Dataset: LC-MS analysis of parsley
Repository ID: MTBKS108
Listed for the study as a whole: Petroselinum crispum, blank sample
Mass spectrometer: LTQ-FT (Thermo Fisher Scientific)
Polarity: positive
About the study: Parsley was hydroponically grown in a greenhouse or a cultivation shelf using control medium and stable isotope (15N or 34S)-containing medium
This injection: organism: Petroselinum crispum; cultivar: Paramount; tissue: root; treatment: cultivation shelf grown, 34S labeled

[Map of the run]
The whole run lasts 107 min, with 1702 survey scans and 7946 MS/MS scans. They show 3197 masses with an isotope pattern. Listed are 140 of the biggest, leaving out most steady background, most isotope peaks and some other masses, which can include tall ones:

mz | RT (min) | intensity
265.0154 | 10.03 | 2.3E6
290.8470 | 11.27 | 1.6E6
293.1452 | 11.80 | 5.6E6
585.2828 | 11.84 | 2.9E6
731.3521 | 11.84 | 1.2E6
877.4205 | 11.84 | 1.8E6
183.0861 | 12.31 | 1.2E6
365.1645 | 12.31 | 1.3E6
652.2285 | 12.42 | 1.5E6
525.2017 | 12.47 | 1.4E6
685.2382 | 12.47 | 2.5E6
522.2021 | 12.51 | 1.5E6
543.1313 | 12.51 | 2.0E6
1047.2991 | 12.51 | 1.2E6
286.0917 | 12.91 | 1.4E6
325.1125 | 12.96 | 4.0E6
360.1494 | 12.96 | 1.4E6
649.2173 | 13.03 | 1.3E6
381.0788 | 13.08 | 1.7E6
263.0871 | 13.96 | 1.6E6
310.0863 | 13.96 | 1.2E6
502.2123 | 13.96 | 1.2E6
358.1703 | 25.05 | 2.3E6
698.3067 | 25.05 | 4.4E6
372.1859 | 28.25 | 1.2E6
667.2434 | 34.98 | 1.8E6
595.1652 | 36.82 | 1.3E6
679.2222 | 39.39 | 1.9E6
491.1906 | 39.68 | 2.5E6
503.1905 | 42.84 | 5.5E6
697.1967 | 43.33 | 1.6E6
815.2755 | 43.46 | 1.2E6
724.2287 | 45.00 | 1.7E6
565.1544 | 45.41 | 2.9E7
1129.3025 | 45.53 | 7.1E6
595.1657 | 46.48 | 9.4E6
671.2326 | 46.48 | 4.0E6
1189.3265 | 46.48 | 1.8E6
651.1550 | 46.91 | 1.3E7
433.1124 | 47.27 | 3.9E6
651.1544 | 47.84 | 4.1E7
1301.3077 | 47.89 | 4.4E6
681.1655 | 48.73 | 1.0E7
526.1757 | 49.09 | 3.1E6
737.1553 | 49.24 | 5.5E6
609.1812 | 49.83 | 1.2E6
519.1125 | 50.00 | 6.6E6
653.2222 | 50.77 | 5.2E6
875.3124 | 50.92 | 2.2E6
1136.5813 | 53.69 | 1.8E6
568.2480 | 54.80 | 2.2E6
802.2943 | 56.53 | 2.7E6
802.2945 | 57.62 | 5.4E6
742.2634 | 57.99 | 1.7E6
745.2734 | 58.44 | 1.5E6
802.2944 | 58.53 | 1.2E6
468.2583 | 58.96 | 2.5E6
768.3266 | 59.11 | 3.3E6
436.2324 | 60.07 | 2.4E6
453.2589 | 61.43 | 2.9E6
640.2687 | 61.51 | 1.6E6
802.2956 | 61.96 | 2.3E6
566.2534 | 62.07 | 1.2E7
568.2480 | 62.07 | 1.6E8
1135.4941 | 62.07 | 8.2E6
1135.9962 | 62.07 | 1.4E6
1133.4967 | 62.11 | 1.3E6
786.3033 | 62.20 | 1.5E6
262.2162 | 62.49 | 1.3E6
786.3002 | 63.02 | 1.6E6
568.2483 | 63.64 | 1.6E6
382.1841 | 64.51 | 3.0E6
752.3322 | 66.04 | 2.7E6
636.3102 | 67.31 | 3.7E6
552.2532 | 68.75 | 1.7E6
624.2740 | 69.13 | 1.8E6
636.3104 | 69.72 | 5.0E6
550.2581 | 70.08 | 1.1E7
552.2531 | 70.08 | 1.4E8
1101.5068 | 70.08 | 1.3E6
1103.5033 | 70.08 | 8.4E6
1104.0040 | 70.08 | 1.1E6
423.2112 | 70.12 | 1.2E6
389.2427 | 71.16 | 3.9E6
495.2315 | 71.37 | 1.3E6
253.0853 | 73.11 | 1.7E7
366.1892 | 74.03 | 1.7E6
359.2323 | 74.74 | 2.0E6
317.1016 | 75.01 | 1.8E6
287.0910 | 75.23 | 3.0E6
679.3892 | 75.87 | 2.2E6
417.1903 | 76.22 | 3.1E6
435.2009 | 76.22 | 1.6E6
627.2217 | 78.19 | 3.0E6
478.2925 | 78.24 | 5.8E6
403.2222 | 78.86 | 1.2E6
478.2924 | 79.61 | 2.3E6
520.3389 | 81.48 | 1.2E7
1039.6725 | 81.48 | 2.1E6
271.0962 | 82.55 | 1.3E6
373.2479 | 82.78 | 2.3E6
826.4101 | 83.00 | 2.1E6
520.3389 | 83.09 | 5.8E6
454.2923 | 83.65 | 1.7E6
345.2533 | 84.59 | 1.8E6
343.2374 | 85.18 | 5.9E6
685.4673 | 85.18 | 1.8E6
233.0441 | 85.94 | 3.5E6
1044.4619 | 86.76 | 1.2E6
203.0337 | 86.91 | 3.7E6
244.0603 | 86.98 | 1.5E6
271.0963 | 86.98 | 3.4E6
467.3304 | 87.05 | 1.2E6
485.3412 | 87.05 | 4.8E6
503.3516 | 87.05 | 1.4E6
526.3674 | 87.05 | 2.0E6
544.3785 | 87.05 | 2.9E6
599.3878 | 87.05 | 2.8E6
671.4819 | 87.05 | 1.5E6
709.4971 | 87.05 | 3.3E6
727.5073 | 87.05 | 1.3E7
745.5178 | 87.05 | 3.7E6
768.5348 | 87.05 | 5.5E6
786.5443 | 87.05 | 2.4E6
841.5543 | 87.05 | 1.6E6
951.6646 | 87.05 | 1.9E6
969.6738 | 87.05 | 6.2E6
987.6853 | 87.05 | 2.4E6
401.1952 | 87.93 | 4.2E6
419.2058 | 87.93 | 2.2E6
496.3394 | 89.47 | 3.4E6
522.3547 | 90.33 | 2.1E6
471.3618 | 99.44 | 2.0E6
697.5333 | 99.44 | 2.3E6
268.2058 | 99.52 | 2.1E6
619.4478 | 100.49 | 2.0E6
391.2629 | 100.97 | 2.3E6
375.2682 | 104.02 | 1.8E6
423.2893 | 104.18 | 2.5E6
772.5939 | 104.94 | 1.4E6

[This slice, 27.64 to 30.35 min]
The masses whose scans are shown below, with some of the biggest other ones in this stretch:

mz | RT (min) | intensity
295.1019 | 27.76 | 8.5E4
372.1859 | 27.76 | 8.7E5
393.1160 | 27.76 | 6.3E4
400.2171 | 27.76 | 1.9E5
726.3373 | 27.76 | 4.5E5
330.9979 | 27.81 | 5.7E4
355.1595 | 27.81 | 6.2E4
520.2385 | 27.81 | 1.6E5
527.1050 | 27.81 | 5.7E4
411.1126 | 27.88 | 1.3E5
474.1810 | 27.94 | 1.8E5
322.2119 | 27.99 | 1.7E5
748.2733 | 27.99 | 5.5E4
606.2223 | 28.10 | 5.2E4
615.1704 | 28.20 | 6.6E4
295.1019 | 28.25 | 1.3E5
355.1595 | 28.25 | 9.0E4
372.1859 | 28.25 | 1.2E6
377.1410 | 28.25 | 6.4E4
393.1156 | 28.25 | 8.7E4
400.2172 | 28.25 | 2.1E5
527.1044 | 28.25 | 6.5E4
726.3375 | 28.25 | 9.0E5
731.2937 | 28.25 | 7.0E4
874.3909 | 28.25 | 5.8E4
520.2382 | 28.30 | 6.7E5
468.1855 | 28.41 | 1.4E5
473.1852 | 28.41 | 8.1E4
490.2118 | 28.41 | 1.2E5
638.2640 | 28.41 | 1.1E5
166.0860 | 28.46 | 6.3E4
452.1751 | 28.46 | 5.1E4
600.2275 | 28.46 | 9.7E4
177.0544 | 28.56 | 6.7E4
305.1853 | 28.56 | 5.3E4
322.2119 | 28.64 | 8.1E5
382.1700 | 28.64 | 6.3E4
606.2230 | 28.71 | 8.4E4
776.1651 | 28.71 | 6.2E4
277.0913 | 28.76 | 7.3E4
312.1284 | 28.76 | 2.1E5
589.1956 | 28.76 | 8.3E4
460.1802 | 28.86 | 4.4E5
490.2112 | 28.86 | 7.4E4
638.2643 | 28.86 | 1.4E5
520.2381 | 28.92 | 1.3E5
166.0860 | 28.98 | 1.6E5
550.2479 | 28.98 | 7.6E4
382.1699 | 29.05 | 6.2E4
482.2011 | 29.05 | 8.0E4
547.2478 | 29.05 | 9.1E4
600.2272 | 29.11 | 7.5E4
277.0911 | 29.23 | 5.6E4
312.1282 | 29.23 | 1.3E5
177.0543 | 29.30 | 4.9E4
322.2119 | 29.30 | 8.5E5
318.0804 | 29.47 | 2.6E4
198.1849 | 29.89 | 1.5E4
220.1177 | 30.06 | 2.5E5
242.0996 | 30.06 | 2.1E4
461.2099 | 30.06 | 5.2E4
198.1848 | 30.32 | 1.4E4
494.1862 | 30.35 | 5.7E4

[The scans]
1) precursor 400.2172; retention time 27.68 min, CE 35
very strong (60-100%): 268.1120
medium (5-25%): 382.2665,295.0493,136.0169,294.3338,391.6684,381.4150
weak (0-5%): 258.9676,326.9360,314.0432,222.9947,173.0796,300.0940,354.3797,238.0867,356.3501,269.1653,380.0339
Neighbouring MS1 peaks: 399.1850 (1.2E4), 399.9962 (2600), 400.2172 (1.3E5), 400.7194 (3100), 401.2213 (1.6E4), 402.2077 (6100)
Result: Tentative formulas, best first: C19H35N3O2PS+ 0.25. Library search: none.

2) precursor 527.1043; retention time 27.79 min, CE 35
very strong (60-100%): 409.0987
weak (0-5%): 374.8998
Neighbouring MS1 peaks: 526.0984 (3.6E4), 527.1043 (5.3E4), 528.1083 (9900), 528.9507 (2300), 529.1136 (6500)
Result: Tentative formulas, best first: C33H20O5P+ 0.66; C22H23O15+ 0.34. The first would be C33H19O5P as [M+H]+. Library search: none.

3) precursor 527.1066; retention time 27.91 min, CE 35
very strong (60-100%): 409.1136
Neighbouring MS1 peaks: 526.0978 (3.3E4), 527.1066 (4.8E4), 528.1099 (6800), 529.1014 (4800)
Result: Tentative formulas, best first: C23H24KN2O10+ 0.10. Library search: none.

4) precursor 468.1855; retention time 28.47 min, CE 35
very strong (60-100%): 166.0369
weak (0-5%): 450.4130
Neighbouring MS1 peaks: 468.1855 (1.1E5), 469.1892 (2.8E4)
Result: No confident formula. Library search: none.

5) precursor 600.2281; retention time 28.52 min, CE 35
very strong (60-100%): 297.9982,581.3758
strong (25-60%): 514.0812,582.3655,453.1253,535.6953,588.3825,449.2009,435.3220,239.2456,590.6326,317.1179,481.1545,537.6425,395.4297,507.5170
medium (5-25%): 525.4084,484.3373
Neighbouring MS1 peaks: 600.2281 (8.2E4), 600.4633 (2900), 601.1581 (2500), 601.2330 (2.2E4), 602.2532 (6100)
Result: Best ion formula, uncertain: C27H38NO14+. Much of the strong signal is not assigned to this ion.

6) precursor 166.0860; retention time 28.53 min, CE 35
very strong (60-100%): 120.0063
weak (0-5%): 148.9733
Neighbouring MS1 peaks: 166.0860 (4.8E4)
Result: Best ion formula, uncertain: C9H12NO2+. Much of the strong signal is not assigned to this ion.

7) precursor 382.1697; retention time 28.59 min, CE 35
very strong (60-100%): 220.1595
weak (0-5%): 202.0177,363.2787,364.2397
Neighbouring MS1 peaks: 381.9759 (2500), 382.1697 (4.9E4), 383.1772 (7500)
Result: No confident formula. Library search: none.

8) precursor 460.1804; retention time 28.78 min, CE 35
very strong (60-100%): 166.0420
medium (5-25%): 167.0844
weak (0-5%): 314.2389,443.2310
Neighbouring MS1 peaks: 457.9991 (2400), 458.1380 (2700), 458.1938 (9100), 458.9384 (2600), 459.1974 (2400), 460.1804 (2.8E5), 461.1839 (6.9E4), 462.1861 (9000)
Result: No confident formula. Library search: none.

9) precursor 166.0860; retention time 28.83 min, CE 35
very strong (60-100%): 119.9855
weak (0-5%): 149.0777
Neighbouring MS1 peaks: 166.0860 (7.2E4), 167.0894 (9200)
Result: Best ion formula, uncertain: C9H12NO2+. A better scan would help confirm this. Much of the strong signal is not assigned to this ion.

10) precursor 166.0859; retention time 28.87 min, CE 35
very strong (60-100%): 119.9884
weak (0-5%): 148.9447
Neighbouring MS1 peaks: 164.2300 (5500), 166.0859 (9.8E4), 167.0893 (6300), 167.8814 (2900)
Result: Best ion formula, uncertain: C9H12NO2+. A better scan would help confirm this. Much of the strong signal is not assigned to this ion.

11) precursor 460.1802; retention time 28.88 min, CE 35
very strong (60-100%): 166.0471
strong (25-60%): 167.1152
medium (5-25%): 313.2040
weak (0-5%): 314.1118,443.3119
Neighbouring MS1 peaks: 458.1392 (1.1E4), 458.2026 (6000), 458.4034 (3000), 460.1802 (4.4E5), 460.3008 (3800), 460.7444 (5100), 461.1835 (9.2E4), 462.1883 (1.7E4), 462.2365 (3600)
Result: No confident formula. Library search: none.

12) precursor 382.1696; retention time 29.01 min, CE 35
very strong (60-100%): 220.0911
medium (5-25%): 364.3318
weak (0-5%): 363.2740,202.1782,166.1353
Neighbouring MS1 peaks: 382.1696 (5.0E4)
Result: No confident formula. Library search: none.

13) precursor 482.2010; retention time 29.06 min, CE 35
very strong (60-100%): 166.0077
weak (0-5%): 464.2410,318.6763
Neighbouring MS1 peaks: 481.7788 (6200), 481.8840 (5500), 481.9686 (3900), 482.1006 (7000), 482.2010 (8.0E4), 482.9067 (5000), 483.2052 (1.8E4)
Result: No confident formula. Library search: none.

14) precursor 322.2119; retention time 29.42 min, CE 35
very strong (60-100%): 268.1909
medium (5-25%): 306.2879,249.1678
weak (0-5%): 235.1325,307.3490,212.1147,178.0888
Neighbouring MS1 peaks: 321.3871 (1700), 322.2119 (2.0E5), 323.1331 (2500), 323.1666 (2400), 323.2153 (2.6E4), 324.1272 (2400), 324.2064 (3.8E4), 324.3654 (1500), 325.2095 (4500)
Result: Tentative formulas, best first: C17H28N3O3+ 0.29. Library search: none.

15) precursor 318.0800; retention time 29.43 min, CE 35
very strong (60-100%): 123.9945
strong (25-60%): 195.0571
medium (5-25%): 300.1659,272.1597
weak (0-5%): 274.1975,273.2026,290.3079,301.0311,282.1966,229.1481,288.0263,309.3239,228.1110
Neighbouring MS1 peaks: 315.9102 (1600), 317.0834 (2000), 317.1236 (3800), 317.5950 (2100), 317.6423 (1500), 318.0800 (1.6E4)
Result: Tentative formulas, best first: C18H18Cl2N+ 0.15. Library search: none.

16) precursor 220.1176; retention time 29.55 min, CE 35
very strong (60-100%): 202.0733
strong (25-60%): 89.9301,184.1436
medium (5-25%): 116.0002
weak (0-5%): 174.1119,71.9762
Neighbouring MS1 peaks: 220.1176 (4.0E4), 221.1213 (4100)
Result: Best ion formula, uncertain: C9H18NO5+. A better scan would help confirm this. Much of the strong signal is not assigned to this ion.

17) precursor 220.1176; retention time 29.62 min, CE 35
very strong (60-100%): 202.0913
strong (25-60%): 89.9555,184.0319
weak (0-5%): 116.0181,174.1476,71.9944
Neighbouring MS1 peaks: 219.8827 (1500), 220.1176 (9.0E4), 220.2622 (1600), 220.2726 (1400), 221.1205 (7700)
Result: Best ion formula, uncertain: C9H18NO5+. Much of the strong signal is not assigned to this ion.

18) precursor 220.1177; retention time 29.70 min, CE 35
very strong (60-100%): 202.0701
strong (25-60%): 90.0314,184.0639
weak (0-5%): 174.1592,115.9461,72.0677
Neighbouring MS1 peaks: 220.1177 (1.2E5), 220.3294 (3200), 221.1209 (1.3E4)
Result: Best ion formula, uncertain: C9H18NO5+. A better scan would help confirm this. Much of the strong signal is not assigned to this ion.

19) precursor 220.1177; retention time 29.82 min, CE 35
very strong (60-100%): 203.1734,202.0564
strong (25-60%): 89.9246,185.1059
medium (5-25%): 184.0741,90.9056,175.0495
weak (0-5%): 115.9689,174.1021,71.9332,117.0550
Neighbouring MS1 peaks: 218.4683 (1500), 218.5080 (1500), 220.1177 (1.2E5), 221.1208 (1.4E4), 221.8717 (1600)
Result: Best ion formula, uncertain: C9H18NO5+. A better scan would help confirm this. Much of the strong signal is not assigned to this ion.

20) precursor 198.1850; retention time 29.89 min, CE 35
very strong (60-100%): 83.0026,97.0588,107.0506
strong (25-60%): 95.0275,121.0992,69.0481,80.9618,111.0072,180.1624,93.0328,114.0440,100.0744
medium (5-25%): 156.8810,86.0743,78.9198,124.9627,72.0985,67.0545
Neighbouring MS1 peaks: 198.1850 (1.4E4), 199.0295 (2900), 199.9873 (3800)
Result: Best ion formula, uncertain: C12H24NO+. Much of the strong signal is not assigned to this ion.

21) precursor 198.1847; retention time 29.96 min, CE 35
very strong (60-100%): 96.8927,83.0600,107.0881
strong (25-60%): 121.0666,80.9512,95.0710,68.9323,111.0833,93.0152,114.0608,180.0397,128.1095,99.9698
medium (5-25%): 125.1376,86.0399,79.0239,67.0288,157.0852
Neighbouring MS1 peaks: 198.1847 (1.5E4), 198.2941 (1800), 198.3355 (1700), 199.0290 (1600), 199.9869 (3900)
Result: No confident formula. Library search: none.

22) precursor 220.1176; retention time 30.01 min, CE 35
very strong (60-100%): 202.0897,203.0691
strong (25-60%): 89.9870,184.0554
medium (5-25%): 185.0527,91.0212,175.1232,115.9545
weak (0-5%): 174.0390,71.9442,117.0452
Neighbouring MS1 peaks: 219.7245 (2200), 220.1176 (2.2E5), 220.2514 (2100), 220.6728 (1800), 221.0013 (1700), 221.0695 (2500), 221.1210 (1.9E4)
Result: Best ion formula, uncertain: C9H18NO5+. Much of the strong signal is not assigned to this ion.

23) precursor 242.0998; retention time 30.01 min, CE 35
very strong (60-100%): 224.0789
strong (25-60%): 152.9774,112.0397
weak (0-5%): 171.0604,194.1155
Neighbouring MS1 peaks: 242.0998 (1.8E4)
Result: This mass peaks at the same time as that of scan 16, and the two masses fit one molecule, C9H17NO5, as [M+H]+ there and [M+Na]+ here. So this ion is probably C9H17NNaO5+.

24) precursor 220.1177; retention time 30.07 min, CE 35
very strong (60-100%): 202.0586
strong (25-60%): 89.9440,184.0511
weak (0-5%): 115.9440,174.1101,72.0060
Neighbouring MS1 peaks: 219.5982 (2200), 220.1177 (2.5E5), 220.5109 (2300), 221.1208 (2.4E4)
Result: Best ion formula, uncertain: C9H18NO5+. A better scan would help confirm this. Much of the strong signal is not assigned to this ion.

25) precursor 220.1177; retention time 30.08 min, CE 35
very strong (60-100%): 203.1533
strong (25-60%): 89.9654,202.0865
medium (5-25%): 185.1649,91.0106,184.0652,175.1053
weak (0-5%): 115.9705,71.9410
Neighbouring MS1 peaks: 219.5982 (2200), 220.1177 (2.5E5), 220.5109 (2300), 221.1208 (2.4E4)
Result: Best ion formula, uncertain: C9H18NO5+. Much of the strong signal is not assigned to this ion.

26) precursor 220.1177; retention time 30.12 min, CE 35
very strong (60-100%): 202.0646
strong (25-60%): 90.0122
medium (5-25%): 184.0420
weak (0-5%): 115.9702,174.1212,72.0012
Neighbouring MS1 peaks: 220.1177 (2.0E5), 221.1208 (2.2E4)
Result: Best ion formula, uncertain: C9H18NO5+. A better scan would help confirm this. Much of the strong signal is not assigned to this ion.

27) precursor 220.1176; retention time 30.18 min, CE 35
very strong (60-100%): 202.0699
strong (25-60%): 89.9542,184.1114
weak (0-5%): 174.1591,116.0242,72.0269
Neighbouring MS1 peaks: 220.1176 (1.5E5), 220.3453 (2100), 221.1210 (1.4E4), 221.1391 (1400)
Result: Best ion formula, uncertain: C9H18NO5+. A better scan would help confirm this. Much of the strong signal is not assigned to this ion.

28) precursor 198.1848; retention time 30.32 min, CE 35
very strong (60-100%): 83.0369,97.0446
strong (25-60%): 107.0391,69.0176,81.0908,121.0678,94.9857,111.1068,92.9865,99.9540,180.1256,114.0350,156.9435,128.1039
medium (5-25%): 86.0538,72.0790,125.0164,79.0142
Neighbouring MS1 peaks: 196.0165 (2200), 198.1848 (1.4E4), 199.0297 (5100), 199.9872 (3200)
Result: Best ion formula, uncertain: C12H24NO+. Much of the strong signal is not assigned to this ion.

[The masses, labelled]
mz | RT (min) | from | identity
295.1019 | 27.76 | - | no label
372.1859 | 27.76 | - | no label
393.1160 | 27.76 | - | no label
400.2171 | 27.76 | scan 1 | no label
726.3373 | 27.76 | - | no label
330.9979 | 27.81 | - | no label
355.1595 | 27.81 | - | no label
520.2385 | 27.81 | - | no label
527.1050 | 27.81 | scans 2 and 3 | no label
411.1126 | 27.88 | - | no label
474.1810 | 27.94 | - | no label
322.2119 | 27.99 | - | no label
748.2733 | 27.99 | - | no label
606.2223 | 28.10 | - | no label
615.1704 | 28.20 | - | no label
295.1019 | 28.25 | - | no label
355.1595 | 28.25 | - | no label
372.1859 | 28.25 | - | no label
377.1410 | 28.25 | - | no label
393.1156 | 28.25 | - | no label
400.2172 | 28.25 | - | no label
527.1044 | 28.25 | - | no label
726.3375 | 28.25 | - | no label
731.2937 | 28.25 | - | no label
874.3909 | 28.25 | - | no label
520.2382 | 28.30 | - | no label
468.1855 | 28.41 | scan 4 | no label
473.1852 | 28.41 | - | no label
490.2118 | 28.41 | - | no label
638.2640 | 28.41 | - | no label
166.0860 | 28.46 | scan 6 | tentatively C9H12NO2+ (the spectrum may be mixed)
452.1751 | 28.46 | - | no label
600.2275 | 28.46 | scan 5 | tentatively C27H38NO14+ (the spectrum may be mixed)
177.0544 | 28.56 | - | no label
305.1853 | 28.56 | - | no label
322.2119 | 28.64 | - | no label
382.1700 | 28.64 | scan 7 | no label
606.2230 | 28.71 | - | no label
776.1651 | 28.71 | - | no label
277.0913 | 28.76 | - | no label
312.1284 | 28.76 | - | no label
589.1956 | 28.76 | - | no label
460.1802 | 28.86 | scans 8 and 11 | no label
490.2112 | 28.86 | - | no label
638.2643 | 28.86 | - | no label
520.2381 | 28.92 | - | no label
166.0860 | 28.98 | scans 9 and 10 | tentatively C9H12NO2+ (the spectrum may be mixed)
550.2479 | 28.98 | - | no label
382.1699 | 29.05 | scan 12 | no label
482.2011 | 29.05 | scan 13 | no label
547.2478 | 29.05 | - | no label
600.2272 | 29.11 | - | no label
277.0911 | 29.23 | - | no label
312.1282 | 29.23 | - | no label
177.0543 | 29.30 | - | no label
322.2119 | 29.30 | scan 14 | no label
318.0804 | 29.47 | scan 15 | no label
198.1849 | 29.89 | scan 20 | tentatively C12H24NO+ (the spectrum may be mixed)
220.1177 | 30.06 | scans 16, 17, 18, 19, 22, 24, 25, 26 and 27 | tentatively C9H18NO5+ (the spectrum may be mixed), which with 242.0996 and 461.2099 fits [M+H]+ of C9H17NO5
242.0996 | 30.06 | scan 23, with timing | probably [M+Na]+ of the molecule that gives 220.1177 (tentatively C9H17NO5)
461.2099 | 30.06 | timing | probably [2M+Na]+ of the molecule that gives 220.1177 (tentatively C9H17NO5)
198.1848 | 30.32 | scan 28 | tentatively C12H24NO+ (the spectrum may be mixed)
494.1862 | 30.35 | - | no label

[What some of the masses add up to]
- At 30.06 min, 3 masses probably come from one molecule, C9H17NO5: 220.1177 [M+H]+, 242.0996 [M+Na]+ and 461.2099 [2M+Na]+.